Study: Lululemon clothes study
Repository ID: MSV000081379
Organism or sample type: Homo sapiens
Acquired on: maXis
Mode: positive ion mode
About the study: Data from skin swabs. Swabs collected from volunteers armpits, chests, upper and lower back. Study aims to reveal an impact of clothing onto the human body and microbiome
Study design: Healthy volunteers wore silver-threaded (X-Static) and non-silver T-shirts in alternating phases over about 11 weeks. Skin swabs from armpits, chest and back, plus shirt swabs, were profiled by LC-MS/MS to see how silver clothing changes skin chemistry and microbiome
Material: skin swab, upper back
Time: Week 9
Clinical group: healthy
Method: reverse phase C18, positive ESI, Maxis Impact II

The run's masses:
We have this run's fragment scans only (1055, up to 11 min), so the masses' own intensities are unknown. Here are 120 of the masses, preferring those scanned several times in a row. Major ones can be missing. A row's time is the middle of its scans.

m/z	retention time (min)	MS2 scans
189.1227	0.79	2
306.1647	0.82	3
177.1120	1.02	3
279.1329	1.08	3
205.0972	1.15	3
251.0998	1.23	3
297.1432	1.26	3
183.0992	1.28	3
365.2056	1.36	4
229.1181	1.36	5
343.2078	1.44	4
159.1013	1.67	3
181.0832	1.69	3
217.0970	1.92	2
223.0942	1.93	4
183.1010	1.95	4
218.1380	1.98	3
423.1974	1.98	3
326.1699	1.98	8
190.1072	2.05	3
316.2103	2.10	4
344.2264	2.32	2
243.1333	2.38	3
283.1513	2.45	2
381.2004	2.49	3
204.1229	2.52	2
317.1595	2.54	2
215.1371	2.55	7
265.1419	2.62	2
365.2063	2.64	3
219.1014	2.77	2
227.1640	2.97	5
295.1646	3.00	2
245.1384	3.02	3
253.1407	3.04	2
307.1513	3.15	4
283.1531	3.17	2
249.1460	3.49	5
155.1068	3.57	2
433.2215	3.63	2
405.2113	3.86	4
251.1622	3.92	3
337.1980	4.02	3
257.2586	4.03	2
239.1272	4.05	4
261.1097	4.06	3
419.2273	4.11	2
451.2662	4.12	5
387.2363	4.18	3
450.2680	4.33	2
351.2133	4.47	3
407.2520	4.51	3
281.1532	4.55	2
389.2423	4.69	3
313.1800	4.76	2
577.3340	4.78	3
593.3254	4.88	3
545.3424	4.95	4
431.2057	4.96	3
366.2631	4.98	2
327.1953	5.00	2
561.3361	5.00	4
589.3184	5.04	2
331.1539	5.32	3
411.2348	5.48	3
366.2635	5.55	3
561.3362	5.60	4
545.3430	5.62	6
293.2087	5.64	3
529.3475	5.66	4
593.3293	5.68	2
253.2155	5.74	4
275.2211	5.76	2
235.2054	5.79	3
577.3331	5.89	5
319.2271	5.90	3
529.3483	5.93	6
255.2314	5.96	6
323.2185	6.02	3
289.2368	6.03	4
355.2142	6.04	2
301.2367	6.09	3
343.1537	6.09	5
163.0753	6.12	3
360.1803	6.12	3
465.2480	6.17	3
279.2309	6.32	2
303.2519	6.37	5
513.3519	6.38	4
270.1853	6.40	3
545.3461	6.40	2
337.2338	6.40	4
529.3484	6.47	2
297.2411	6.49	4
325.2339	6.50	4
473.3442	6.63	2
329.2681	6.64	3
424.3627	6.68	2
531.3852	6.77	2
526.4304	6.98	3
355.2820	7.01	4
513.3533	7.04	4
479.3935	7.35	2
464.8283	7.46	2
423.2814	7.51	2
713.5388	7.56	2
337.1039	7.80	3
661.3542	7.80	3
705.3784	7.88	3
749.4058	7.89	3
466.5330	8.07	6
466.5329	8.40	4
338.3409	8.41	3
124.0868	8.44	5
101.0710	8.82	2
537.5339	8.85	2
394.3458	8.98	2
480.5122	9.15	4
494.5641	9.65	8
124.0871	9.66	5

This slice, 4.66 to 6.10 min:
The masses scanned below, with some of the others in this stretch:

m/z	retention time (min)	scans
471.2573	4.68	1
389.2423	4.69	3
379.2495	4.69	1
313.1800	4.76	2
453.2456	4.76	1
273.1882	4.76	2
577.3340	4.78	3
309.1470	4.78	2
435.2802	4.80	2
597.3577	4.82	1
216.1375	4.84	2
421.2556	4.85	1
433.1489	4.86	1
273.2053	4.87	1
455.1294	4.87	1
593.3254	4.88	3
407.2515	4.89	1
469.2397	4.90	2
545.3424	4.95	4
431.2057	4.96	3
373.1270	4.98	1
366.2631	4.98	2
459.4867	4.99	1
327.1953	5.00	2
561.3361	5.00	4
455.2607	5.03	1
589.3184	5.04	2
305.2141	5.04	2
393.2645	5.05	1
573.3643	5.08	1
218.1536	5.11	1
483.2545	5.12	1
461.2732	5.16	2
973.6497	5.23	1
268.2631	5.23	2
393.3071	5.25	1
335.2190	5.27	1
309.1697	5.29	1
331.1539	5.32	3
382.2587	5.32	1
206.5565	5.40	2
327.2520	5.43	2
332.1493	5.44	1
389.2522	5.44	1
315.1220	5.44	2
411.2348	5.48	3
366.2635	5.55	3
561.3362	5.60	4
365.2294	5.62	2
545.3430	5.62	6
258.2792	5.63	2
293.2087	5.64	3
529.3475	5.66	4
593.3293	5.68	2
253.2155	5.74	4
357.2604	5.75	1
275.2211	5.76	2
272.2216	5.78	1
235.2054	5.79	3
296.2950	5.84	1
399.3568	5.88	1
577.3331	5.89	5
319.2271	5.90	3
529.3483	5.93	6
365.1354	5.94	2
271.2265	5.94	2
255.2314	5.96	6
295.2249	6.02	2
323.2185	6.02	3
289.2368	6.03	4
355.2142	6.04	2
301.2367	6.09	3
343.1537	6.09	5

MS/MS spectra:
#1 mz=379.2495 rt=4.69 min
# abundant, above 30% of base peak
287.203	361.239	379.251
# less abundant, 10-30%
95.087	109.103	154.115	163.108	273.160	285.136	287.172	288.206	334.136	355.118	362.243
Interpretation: Neutral losses: H2O to 361.239. Fragments with one fitting formula: 95.087 C7H11+. Formula: undetermined. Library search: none.

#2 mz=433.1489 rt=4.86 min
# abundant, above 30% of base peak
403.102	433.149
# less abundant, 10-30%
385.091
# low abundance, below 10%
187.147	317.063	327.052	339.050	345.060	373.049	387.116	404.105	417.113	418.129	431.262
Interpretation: C22H25O9+; most likely C22H24O9 as [M+H]+. No structure assigned. Estimated probability 0.73. Likely class: Flavonoids.
Annotated peaks:
- 187.147 = C14H19+
- 317.063 = C16H13O7+ (C6H12O2 lost)
- 345.060 = C17H13O8+ (C5H12O lost)
- 385.091 = C20H17O8+
- 403.102 = C20H19O9+ (C2H6 lost)
- 433.149 = precursor

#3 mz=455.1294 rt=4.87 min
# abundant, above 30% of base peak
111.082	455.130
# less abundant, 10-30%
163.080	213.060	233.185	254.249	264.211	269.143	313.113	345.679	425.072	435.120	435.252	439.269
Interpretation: Appears at about the same time as scan 2, and the two masses fit one molecule, C22H24O9, as [M+H]+ there and [M+Na]+ here. That would make the ion C22H24NaO9+.

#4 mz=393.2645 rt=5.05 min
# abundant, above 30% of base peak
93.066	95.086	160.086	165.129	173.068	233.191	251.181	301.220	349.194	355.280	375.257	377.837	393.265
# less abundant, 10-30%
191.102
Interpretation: Neutral losses: H2O to 375.257. Fragments with one fitting formula: 95.086 C7H11+. Formula: undetermined. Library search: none.

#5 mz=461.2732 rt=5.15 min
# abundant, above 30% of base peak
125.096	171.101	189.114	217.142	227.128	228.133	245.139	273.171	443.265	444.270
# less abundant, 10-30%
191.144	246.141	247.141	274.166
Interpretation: Ion formula probably C23H41O9+. Estimated probability 0.74.
Annotated peaks:
- 125.096 = C8H13O+
- 171.101 = C9H15O3+
- 189.114 = C9H17O4+
- 191.144 = C13H19O+
- 217.142 = C11H21O4+
- 227.128 = C12H19O4+
- 245.139 = C12H21O5+
- 273.171 = C14H25O5+ (C9H16O4 lost)
- 443.265 = C23H39O8+ (H2O lost)

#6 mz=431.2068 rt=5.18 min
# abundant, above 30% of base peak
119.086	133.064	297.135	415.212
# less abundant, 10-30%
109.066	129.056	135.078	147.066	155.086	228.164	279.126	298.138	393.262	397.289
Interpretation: Ion formula probably C24H31O7+.

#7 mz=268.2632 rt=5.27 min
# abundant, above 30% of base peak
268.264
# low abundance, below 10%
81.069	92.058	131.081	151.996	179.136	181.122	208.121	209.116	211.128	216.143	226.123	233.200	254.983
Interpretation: Ion formula probably C17H34NO+. A better scan would help confirm this.

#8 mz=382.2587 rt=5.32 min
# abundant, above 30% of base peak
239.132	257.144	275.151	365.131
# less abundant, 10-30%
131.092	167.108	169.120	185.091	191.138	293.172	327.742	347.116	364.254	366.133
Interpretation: Formula: undetermined. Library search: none.

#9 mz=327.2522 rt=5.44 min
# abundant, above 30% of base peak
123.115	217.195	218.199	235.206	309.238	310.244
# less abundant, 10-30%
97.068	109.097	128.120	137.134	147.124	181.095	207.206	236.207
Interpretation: Ion formula probably C19H35O4+. Some main peaks are unassigned, so the spectrum may be mixed.

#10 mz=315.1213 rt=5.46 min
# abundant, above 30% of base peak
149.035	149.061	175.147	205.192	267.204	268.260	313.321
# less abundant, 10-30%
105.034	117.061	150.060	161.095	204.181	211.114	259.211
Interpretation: Ion formula probably C18H19O5+. A better scan would help confirm this. Some main peaks are unassigned, so the spectrum may be mixed.

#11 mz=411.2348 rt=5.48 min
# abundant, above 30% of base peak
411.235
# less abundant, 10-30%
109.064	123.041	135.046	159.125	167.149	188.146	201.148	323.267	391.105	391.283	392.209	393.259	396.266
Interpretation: Ion formula C20H36NaO7+; adduct and structure open. Another ion of the same compound would help confirm this.

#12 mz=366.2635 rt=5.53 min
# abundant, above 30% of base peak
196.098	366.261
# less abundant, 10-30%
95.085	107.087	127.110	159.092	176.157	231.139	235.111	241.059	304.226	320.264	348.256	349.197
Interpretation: Ion formula probably C21H36NO4+.

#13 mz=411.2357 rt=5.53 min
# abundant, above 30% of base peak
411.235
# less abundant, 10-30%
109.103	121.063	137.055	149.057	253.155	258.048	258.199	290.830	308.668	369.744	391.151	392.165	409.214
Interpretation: Ion formula C20H36NaO7+; adduct and structure open. Another ion of the same compound would help confirm this. Some main peaks are unassigned, so the spectrum may be mixed.

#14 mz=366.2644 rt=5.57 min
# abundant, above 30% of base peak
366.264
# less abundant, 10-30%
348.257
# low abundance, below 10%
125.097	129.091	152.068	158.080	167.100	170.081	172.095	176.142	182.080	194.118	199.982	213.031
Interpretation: Ion formula probably C21H36NO4+. Estimated probability 0.78.
Annotated peaks:
- 125.097 = C8H13O+
- 129.091 = C7H13O2+
- 158.080 = C7H12NO3+
- 170.081 = C8H12NO3+ (C13H24O lost)
- 172.095 = C8H14NO3+ (C13H22O lost)
- 176.142 = C12H18N+ (C9H18O4 lost)
- 182.080 = C9H12NO3+ (C12H24O lost)
- 194.118 = C11H16NO2+ (C10H20O2 lost)
- 348.257 = C21H34NO3+ (H2O lost)
- 366.264 = precursor

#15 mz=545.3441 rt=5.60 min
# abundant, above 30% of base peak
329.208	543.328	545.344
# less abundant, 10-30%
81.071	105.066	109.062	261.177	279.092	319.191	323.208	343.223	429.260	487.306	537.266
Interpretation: Fragments with one fitting formula: 81.071 C6H9+. Formula: undetermined. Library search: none.

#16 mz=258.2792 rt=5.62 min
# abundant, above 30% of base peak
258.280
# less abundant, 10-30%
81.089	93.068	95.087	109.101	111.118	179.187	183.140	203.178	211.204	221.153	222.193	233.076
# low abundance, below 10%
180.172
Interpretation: Ion formula probably C16H36NO+. A better scan would help confirm this.

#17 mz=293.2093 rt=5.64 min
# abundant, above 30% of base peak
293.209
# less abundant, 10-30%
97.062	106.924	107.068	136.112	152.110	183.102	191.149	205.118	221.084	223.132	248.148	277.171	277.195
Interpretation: Ion formula probably C18H29O3+. A better scan would help confirm this. Some main peaks are unassigned, so the spectrum may be mixed.

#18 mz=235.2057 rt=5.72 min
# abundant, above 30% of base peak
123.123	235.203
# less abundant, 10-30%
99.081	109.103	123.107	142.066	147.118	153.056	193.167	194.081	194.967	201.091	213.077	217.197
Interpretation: Ion formula probably C16H27O+. A better scan would help confirm this. Some main peaks are unassigned, so the spectrum may be mixed.

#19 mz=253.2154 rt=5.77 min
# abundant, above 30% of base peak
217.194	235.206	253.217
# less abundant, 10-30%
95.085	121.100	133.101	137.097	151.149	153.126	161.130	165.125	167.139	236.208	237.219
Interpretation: Ion formula probably C16H29O2+. Estimated probability 0.89.
Annotated peaks:
- 95.085 = C7H11+ (C9H18O2 lost)
- 121.100 = C9H13+ (C7H16O2 lost)
- 133.101 = C10H13+
- 137.097 = C9H13O+ (C7H16O lost)
- 151.149 = C11H19+ (C5H10O2 lost)
- 217.194 = C16H25+ (2 H2O lost)
- 235.206 = C16H27O+ (H2O lost)
- 253.217 = precursor

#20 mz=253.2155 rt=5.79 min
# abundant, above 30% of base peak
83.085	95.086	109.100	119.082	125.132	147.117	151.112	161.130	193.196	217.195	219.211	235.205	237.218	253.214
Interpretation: Ion formula probably C16H29O2+. Estimated probability 0.90.
Annotated peaks:
- 83.085 = C6H11+ (C10H18O2 lost)
- 95.086 = C7H11+ (C9H18O2 lost)
- 109.100 = C8H13+ (C8H16O2 lost)
- 125.132 = C9H17+ (C7H12O2 lost)
- 151.112 = C10H15O+ (C6H14O lost)
- 193.196 = C14H25+ (C2H4O2 lost)
- 217.195 = C16H25+ (2 H2O lost)
- 235.205 = C16H27O+ (H2O lost)
- 253.214 = precursor

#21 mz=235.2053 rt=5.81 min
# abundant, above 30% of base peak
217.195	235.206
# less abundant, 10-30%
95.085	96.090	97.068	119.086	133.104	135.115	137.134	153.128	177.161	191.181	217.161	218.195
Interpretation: Ion formula C16H27O+; adduct and structure open.

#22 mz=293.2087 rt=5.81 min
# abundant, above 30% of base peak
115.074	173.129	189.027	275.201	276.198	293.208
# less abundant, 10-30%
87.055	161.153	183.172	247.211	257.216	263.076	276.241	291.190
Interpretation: Ion formula probably C18H29O3+. A better scan would help confirm this. Some main peaks are unassigned, so the spectrum may be mixed.

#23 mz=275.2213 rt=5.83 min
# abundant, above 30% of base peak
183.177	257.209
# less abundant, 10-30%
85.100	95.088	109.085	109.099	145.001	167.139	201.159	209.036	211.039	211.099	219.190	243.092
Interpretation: A weak lead: MG 12:0, C15H30O4, [M+H]+. Some main peaks are unassigned, so the spectrum may be mixed.

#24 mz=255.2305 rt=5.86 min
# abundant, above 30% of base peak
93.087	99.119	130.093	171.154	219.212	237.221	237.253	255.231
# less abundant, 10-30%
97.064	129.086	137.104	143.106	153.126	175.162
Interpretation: Ion formula probably C16H31O2+. Some main peaks are unassigned, so the spectrum may be mixed.

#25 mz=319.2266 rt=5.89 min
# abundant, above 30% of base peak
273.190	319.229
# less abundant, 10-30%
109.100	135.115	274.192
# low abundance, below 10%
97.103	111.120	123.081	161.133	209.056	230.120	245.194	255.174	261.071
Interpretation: C20H31O3+; most likely C20H30O3 as [M+H]+. No structure assigned. Some main peaks are unassigned, so the spectrum may be mixed.

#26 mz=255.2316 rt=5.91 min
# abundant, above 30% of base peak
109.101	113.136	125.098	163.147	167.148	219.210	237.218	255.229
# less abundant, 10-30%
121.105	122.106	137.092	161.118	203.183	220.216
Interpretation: Ion formula C16H31O2+; adduct and structure open. Some main peaks are unassigned, so the spectrum may be mixed.

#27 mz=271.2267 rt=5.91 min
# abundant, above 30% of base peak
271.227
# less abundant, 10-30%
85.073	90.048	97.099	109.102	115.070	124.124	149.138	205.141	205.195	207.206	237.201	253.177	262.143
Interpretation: Ion formula probably C16H31O3+. Some main peaks are unassigned, so the spectrum may be mixed.

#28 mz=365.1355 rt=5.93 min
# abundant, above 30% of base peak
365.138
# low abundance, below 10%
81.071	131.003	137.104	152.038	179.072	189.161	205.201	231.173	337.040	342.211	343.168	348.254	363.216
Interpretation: Ion formula C20H22NaO5+; adduct and structure open. Another ion of the same compound would help confirm this.

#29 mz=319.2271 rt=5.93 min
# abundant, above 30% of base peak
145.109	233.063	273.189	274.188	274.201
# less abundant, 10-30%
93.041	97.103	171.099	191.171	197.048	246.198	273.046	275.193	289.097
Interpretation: Fragments with one fitting formula: 97.103 C7H13+. Formula: undetermined. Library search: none.

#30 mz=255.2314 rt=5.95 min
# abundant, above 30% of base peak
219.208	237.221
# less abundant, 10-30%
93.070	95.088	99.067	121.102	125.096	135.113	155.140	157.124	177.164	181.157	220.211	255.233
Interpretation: Ion formula C16H31O2+; adduct and structure open. Some main peaks are unassigned, so the spectrum may be mixed.

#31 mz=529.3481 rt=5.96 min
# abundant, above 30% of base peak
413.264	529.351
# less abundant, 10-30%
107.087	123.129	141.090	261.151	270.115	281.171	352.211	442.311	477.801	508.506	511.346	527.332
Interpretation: Fragments with one fitting formula: 107.087 C8H11+. Formula: undetermined. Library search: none.

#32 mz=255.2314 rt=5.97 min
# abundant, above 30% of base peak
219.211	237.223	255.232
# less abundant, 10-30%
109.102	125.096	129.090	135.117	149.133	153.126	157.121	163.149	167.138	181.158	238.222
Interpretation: Ion formula C16H31O2+; adduct and structure open. Estimated probability 1.00.
Annotated peaks:
- 109.102 = C8H13+ (C8H18O2 lost)
- 125.096 = C8H13O+ (C8H18O lost)
- 129.090 = C7H13O2+ (C9H18 lost)
- 135.117 = C10H15+
- 153.126 = C10H17O+ (C6H14O lost)
- 157.121 = C9H17O2+ (C7H14 lost)
- 181.158 = C12H21O+ (C4H10O lost)
- 219.211 = C16H27+ (2 H2O lost)
- 237.223 = C16H29O+ (H2O lost)
- 255.232 = precursor

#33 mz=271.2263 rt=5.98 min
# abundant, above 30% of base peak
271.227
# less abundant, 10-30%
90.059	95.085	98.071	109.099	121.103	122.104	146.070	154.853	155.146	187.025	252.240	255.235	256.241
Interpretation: Ion formula probably C16H31O3+. A better scan would help confirm this.

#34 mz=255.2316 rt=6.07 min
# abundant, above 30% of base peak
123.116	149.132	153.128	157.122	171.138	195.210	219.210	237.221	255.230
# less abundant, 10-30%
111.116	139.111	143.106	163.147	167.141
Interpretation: Ion formula C16H31O2+; adduct and structure open. Estimated probability 1.00.
Annotated peaks:
- 111.116 = C8H15+ (C8H16O2 lost)
- 123.116 = C9H15+ (C7H16O2 lost)
- 139.111 = C9H15O+ (C7H16O lost)
- 143.106 = C8H15O2+ (C8H16 lost)
- 153.128 = C10H17O+ (C6H14O lost)
- 157.122 = C9H17O2+ (C7H14 lost)
- 167.141 = C11H19O+ (C5H12O lost)
- 171.138 = C10H19O2+ (C6H12 lost)
- 195.210 = C14H27+ (C2H4O2 lost)
- 219.210 = C16H27+ (2 H2O lost)
- 237.221 = C16H29O+ (H2O lost)
- 255.230 = precursor

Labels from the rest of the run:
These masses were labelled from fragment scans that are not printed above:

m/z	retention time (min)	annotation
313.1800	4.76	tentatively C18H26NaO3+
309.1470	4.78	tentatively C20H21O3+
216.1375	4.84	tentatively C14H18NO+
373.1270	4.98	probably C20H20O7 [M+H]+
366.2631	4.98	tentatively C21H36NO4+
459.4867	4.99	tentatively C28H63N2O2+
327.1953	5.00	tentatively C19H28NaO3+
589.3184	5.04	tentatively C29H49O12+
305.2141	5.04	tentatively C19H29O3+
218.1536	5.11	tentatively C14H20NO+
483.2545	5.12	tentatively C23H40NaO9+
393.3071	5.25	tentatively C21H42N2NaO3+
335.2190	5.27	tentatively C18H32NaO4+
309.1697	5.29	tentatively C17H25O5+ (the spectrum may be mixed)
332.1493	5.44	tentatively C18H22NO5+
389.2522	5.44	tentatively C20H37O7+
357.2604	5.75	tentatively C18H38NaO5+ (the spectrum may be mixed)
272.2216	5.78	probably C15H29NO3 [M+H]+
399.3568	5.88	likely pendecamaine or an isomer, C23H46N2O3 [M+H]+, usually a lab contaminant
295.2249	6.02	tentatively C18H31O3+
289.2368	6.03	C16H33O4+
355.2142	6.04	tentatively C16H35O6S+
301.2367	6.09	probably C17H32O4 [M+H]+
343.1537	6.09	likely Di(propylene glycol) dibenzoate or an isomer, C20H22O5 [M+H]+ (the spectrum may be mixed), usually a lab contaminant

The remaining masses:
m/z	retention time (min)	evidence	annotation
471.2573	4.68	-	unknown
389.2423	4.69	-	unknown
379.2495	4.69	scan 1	unknown
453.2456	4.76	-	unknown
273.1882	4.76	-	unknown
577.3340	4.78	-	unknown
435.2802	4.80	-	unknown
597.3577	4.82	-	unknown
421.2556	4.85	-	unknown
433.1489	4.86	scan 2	probably C22H24O9 [M+H]+
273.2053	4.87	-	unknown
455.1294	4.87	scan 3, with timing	probably [M+Na]+ of the molecule that gives 433.1489 (C22H24O9)
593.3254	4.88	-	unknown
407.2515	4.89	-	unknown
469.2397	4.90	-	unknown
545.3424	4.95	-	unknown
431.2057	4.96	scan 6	tentatively C24H31O7+
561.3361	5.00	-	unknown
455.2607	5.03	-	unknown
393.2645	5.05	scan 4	unknown
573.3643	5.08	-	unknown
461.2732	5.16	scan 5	tentatively C23H41O9+
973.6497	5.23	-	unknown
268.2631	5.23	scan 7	tentatively C17H34NO+
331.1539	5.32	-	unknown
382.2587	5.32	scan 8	unknown
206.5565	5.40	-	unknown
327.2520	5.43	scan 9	tentatively C19H35O4+ (the spectrum may be mixed)
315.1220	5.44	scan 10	tentatively C18H19O5+ (the spectrum may be mixed)
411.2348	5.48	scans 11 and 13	probably C20H36NaO7+
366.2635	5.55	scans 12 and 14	tentatively C21H36NO4+
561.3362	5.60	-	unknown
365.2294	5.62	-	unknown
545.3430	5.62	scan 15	unknown
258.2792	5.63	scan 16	tentatively C16H36NO+
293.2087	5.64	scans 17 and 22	tentatively C18H29O3+ (the spectrum may be mixed)
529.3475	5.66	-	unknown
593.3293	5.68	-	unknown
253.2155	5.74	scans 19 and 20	tentatively C16H29O2+
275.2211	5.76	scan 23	tentatively MG 12:0, C15H30O4 [M+H]+ (the spectrum may be mixed)
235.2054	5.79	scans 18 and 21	tentatively C16H27O+ (the spectrum may be mixed)
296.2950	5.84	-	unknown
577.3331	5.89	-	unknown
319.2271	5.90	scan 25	probably C20H30O3 [M+H]+ (the spectrum may be mixed)
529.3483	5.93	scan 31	unknown
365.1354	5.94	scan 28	probably C20H22NaO5+
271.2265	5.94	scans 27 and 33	tentatively C16H31O3+ (the spectrum may be mixed)
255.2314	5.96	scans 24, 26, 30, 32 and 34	tentatively C16H31O2+ (the spectrum may be mixed)
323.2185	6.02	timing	probably [M+Na]+ of the molecule that gives 301.2367 (C17H32O4)

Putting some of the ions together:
- At 4.86 min, 2 masses probably come from one molecule, C22H24O9: 433.1489 [M+H]+ and 455.1294 [M+Na]+.
- At 6.09 min, 2 masses probably come from one molecule, C17H32O4: 301.2367 [M+H]+ and 323.2185 [M+Na]+.